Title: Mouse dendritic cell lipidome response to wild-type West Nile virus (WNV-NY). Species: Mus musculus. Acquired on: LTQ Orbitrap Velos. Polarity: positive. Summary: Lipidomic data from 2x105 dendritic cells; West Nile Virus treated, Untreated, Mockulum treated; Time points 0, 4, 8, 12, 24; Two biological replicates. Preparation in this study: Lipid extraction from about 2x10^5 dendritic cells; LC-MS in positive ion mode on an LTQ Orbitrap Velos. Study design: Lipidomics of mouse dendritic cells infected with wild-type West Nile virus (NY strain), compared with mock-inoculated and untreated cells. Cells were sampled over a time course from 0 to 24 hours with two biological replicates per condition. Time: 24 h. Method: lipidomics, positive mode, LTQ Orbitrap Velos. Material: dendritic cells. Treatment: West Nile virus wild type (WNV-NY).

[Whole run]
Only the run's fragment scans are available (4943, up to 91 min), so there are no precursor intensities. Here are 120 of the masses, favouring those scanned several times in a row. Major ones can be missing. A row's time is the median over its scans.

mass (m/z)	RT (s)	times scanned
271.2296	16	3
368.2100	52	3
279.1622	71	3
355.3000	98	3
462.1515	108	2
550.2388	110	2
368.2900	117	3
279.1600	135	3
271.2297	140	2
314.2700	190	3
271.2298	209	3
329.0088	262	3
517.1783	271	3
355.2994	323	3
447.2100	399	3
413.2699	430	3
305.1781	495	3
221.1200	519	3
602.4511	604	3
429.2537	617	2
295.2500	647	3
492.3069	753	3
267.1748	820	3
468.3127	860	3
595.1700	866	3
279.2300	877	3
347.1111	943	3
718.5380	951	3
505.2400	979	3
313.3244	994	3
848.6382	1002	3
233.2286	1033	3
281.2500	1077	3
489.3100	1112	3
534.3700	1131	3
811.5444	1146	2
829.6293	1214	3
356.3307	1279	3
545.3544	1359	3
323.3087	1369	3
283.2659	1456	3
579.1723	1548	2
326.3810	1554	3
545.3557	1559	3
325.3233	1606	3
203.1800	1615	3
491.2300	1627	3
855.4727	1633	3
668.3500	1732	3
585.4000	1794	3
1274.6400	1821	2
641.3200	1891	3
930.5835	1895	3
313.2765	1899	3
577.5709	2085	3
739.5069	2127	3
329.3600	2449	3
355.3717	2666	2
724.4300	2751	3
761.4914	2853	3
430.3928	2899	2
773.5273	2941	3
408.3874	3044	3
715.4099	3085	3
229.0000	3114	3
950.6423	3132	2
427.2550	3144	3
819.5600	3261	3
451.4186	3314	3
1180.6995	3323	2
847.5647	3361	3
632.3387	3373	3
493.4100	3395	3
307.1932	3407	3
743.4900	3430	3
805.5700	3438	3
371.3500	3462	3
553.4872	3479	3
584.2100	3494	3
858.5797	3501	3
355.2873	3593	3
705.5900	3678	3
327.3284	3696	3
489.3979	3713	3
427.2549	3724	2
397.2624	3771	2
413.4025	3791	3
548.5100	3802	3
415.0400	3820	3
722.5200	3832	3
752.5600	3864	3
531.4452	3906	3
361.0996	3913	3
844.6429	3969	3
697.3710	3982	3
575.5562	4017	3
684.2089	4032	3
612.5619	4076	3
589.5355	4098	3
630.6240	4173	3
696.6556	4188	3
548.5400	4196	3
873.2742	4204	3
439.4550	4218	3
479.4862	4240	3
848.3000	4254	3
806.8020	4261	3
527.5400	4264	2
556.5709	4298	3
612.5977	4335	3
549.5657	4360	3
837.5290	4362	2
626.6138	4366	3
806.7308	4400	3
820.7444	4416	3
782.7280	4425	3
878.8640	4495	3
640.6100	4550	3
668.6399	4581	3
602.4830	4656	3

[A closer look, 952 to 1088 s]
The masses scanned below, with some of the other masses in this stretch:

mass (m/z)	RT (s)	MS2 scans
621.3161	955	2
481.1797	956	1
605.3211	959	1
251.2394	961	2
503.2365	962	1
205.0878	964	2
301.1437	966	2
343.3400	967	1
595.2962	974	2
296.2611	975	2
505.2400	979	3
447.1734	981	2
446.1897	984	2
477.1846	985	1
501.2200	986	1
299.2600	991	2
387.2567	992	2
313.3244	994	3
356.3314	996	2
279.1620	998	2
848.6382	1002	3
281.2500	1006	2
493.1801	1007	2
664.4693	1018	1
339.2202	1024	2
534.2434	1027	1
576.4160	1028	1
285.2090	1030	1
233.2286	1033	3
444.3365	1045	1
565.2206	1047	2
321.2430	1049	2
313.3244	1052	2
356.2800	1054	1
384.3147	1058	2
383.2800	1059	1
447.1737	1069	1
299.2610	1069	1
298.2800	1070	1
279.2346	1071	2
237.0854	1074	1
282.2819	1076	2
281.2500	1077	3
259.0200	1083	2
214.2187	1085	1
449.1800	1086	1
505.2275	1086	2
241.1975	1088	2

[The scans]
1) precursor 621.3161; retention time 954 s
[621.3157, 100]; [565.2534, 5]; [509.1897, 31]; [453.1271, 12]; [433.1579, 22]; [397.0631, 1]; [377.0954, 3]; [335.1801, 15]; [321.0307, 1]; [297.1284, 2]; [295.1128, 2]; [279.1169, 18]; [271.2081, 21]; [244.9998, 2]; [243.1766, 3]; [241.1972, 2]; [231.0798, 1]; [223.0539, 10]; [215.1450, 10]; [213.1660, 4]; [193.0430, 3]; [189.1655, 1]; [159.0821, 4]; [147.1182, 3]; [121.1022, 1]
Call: Ion C33H51O7P2+, likely [M+H]+ of C33H50O7P2; structure open. Estimated probability 0.96. Class: Benzene and substituted derivatives.
Assigned peaks:
  121.1022 C9H13+
  147.1182 C11H15+
  159.0821 C11H11O+
  189.1655 C14H21+
  213.1660 C16H21+
  215.1450 C15H19O+
  223.0539 C11H12O3P+
  231.0798 C10H16O4P+
  241.1972 C18H25+
  243.1766 C17H23O+
  244.9998 C5H11O7P2+
  271.2081 C19H27O+
  279.1169 C15H20O3P+
  295.1128 C15H20O4P+
  297.1284 C15H22O4P+
  321.0307 C11H15O7P2+
  335.1801 C19H28O3P+
  377.0954 C15H23O7P2+
  397.0631 C17H19O7P2+
  433.1579 C19H31O7P2+
  453.1271 C21H27O7P2+
  509.1897 C25H35O7P2+
  565.2534 C29H43O7P2+
  621.3157 C33H51O7P2+ precursor

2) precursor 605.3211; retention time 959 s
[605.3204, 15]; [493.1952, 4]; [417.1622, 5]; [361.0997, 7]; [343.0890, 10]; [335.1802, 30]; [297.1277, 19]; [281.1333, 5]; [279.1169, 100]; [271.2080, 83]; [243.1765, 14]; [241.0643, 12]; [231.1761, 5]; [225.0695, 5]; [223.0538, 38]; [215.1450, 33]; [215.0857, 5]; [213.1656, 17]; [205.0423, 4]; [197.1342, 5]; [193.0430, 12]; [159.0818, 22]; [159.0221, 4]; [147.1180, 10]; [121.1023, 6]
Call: [M+H]+ of C33H50O6P2. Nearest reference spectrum Bis (2,4-di-tert-butylphenyl) pentaerythritol diphosphite, CC(C)(C)c1ccc(OP2OCC3(CO2)COP(Oc2ccc(C(C)(C)C)cc2C(C)(C)C)OC3)c(C(C)(C)C)c1; the fit is partial, so an isomer is as likely.
Assigned peaks:
  159.0818 C11H11O+
  213.1656 C16H21+
  215.1450 C15H19O+
  223.0538 C11H12O3P+
  243.1765 C17H23O+
  271.2080 C19H27O+
  279.1169 C15H20O3P+
  335.1802 C19H28O3P+
  605.3204 C33H51O6P2+ precursor

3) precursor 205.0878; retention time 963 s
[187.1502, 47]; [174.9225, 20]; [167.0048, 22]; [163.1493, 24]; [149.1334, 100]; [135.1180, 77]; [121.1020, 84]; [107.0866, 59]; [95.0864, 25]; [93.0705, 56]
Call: Composition C12H13O3+; not identified further.

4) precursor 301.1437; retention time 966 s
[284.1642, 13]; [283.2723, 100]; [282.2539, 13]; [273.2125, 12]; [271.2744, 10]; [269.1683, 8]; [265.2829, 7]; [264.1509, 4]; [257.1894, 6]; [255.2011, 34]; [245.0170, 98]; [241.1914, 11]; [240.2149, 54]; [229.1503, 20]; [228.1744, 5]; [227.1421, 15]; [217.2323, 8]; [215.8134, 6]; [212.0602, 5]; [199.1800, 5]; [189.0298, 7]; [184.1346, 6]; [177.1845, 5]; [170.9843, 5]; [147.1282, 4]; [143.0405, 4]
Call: Best ion formula, uncertain: C16H22NaO4+. This ion alone may not settle the call. Some main peaks are unassigned, so the spectrum may be mixed.

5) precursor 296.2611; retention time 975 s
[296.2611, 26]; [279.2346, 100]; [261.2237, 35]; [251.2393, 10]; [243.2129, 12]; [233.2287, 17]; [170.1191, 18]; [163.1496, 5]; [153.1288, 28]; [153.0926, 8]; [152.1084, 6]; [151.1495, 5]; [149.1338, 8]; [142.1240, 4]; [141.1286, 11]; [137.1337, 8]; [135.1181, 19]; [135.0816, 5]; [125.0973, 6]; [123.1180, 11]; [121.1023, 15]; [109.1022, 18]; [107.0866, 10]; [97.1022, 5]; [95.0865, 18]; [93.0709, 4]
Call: Composition C18H34NO2+; not identified further. Estimated probability 0.99.
Assigned peaks:
  93.0709 C7H9+
  95.0865 C7H11+
  97.1022 C7H13+
  107.0866 C8H11+
  109.1022 C8H13+
  121.1023 C9H13+
  123.1180 C9H15+
  125.0973 C8H13O+
  135.0816 C9H11O+
  135.1181 C10H15+
  137.1337 C10H17+
  141.1286 C9H17O+
  142.1240 C8H16NO+
  149.1338 C11H17+
  151.1495 C11H19+
  152.1084 C9H14NO+
  153.0926 C9H13O2+
  153.1288 C10H17O+
  163.1496 C12H19+
  170.1191 C9H16NO2+
  233.2287 C17H29+
  243.2129 C18H27+
  251.2393 C17H31O+
  261.2237 C18H29O+
  279.2346 C18H31O2+
  296.2611 C18H34NO2+ precursor

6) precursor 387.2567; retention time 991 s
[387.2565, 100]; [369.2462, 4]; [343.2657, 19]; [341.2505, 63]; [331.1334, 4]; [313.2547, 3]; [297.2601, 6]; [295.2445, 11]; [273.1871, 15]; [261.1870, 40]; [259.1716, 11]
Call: Composition C24H35O4+; not identified further. Estimated probability 0.97.
Assigned peaks:
  259.1716 C17H23O2+
  261.1870 C17H25O2+
  273.1871 C18H25O2+
  295.2445 C22H31+
  297.2601 C22H33+
  313.2547 C22H33O+
  341.2505 C23H33O2+
  343.2657 C23H35O2+
  369.2462 C24H33O3+
  387.2565 C24H35O4+ precursor

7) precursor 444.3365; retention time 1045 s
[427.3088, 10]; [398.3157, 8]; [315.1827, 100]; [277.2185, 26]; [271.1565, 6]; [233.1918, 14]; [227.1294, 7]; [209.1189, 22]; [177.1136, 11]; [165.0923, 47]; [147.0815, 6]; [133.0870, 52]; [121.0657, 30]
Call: [M+NH4]+ of C24H42O6; a weak lead is CC(C)(C)CC(C)(C)c1ccc(OCCOCCOCCOCCOCCO)cc1 or something close to it. Estimated probability 0.53. Class: Benzene and substituted derivatives.
Assigned peaks:
  121.0657 C8H9O+
  147.0815 C10H11O+
  165.0923 C10H13O2+
  209.1189 C12H17O3+
  227.1294 C12H19O4+
  233.1918 C16H25O+
  271.1565 C14H23O5+
  315.1827 C16H27O6+
  427.3088 C24H43O6+
Ranked candidates for C24H42O6 [M+NH4]+:
  CC(C)(C)CC(C)(C)c1ccc(OCCOCCOCCOCCOCCO)cc1, p=0.41
  CCCCCC(C)(C)c1ccc(OCCOCCOCCOCCOCCO)cc1, p=0.04
  not listed, p=0.55

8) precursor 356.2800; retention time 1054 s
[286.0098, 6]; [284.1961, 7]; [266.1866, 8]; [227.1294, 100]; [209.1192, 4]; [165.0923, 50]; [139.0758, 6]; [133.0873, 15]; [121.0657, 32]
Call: By mass alone: 133.0873 C6H13O3+, 121.0657 C8H9O+.

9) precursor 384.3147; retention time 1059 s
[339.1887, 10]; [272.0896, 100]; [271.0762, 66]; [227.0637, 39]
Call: Best ion formula, uncertain: C22H42NO4+. This scan alone may not settle the call. Some main peaks are unassigned, so the spectrum may be mixed.

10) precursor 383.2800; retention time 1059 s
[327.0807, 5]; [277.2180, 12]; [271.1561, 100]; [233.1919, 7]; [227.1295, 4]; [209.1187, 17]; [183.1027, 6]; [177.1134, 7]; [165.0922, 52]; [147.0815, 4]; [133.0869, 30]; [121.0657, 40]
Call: By mass alone: 133.0869 C6H13O3+, 121.0657 C8H9O+.

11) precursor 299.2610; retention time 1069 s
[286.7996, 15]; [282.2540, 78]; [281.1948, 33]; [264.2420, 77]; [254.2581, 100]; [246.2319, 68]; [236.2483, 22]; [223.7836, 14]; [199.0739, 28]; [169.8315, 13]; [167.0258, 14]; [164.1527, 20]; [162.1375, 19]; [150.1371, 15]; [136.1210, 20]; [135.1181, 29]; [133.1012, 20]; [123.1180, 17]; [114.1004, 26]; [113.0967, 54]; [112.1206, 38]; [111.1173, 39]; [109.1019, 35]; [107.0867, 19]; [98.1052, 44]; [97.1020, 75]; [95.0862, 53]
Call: Best ion formula, uncertain: C18H35O3+. This ion alone may not settle the call.

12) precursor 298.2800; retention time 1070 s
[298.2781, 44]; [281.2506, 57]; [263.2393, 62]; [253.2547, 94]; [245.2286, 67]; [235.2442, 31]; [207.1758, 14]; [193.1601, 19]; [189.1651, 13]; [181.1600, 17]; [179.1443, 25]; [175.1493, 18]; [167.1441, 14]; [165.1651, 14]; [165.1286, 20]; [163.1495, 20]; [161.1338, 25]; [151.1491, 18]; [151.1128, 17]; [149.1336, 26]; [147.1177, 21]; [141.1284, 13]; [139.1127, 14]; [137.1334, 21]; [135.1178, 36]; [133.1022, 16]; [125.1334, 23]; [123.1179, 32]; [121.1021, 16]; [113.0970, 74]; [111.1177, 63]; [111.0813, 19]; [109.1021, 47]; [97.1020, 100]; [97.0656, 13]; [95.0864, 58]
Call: By mass alone: 97.1020 C7H13+, 97.0656 C6H9O+, 95.0864 C7H11+.

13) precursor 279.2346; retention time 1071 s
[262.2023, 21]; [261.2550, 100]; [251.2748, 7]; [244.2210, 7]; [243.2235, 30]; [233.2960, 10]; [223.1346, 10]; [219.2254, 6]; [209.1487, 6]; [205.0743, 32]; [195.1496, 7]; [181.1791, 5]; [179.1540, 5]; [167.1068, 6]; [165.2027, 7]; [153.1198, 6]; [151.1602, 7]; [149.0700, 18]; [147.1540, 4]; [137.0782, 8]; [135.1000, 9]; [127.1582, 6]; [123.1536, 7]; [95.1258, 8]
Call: Composition C18H31O2+; not identified further. This scan alone may not settle the call. Some main peaks are unassigned, so the spectrum may be mixed.

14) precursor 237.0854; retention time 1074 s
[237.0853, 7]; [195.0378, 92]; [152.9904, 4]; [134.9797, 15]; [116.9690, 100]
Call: Likely calcium adduct ion: CaC8H21O3S+. Estimated probability 0.93.

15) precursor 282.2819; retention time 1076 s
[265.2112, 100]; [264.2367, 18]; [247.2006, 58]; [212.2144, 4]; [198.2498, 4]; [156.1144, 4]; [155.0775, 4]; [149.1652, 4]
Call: Best ion formula, uncertain: C18H36NO+. Some main peaks are unassigned, so the spectrum may be mixed.

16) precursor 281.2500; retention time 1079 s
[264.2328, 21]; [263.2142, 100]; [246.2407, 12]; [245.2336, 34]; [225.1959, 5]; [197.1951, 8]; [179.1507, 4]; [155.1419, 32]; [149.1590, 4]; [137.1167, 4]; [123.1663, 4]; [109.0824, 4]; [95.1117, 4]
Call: Composition C18H33O2+; not identified further. This scan alone may not settle the call. Some main peaks are unassigned, so the spectrum may be mixed.

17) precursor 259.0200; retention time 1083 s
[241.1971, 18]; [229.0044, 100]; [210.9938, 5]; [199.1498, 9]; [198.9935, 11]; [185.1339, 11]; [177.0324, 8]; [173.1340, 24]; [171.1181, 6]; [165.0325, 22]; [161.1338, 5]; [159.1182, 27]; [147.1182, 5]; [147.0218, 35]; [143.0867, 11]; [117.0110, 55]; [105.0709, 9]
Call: Unassigned.

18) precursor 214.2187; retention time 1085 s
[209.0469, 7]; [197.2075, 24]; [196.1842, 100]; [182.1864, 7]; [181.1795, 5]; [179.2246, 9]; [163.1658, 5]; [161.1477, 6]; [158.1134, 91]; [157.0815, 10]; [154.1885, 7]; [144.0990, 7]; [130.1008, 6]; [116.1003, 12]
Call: Best ion formula, uncertain: C13H28NO+. Some main peaks are unassigned, so the spectrum may be mixed.

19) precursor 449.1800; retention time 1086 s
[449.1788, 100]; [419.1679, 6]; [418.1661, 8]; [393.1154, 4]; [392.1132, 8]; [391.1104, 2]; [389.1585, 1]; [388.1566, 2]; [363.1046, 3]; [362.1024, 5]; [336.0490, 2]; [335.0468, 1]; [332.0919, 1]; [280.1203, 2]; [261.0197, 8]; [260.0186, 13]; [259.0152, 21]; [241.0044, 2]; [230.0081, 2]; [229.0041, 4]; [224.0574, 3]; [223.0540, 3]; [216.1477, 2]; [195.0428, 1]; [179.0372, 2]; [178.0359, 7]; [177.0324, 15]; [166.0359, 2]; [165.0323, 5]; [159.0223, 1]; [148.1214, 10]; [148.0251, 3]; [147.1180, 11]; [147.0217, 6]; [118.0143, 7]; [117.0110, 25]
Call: Losses from the precursor: CH2O to 419.1679. By mass alone: 147.1180 C11H15+.

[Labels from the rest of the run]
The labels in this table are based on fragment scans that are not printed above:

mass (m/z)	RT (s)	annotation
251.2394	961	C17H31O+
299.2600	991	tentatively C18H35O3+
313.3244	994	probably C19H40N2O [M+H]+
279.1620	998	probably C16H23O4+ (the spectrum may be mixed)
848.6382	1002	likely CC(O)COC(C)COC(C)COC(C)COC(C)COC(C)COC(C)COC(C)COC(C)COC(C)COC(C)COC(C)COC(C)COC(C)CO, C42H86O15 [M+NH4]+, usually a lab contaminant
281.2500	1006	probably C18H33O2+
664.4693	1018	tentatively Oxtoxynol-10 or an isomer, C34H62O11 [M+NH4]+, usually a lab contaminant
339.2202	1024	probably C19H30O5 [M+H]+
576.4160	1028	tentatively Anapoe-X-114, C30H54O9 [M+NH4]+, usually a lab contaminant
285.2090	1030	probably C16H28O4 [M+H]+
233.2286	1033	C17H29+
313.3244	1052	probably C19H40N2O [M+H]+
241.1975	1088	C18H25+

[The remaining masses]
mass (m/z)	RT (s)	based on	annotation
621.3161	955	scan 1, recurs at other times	probably C33H50O7P2 [M+H]+ (perhaps background, or a peak's tail)
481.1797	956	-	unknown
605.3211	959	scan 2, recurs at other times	tentatively Bis (2,4-di-tert-butylphenyl) pentaerythritol diphosphite or an isomer, C33H50O6P2 [M+H]+, usually a lab contaminant (perhaps background, or a peak's tail)
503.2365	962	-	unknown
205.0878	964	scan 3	probably C12H13O3+
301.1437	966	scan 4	tentatively C16H22NaO4+ (the spectrum may be mixed)
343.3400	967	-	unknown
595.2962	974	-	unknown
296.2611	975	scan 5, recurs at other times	C18H34NO2+ (perhaps background, or a peak's tail)
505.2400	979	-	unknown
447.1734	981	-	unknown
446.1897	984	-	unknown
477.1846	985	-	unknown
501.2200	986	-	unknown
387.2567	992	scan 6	C24H35O4+
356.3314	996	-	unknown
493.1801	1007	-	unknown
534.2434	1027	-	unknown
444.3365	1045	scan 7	tentatively CC(C)(C)CC(C)(C)c1ccc(OCCOCCOCCOCCOCCO)cc1 or an isomer, C24H42O6 [M+NH4]+, usually a lab contaminant
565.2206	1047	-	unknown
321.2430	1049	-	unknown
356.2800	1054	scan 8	unknown
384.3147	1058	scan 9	tentatively C22H42NO4+ (the spectrum may be mixed)
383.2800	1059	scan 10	unknown
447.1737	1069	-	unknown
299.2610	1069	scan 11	tentatively C18H35O3+
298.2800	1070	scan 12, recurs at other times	unknown (perhaps background, or a peak's tail)
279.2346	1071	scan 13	probably C18H31O2+ (the spectrum may be mixed)
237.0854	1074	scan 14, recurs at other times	probably a calcium adduct ion (perhaps background, or a peak's tail)
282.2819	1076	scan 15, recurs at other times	tentatively C18H36NO+ (the spectrum may be mixed) (perhaps background, or a peak's tail)
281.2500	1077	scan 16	probably C18H33O2+ (the spectrum may be mixed)
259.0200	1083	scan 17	unknown
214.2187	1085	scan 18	tentatively C13H28NO+ (the spectrum may be mixed)
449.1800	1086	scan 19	unknown
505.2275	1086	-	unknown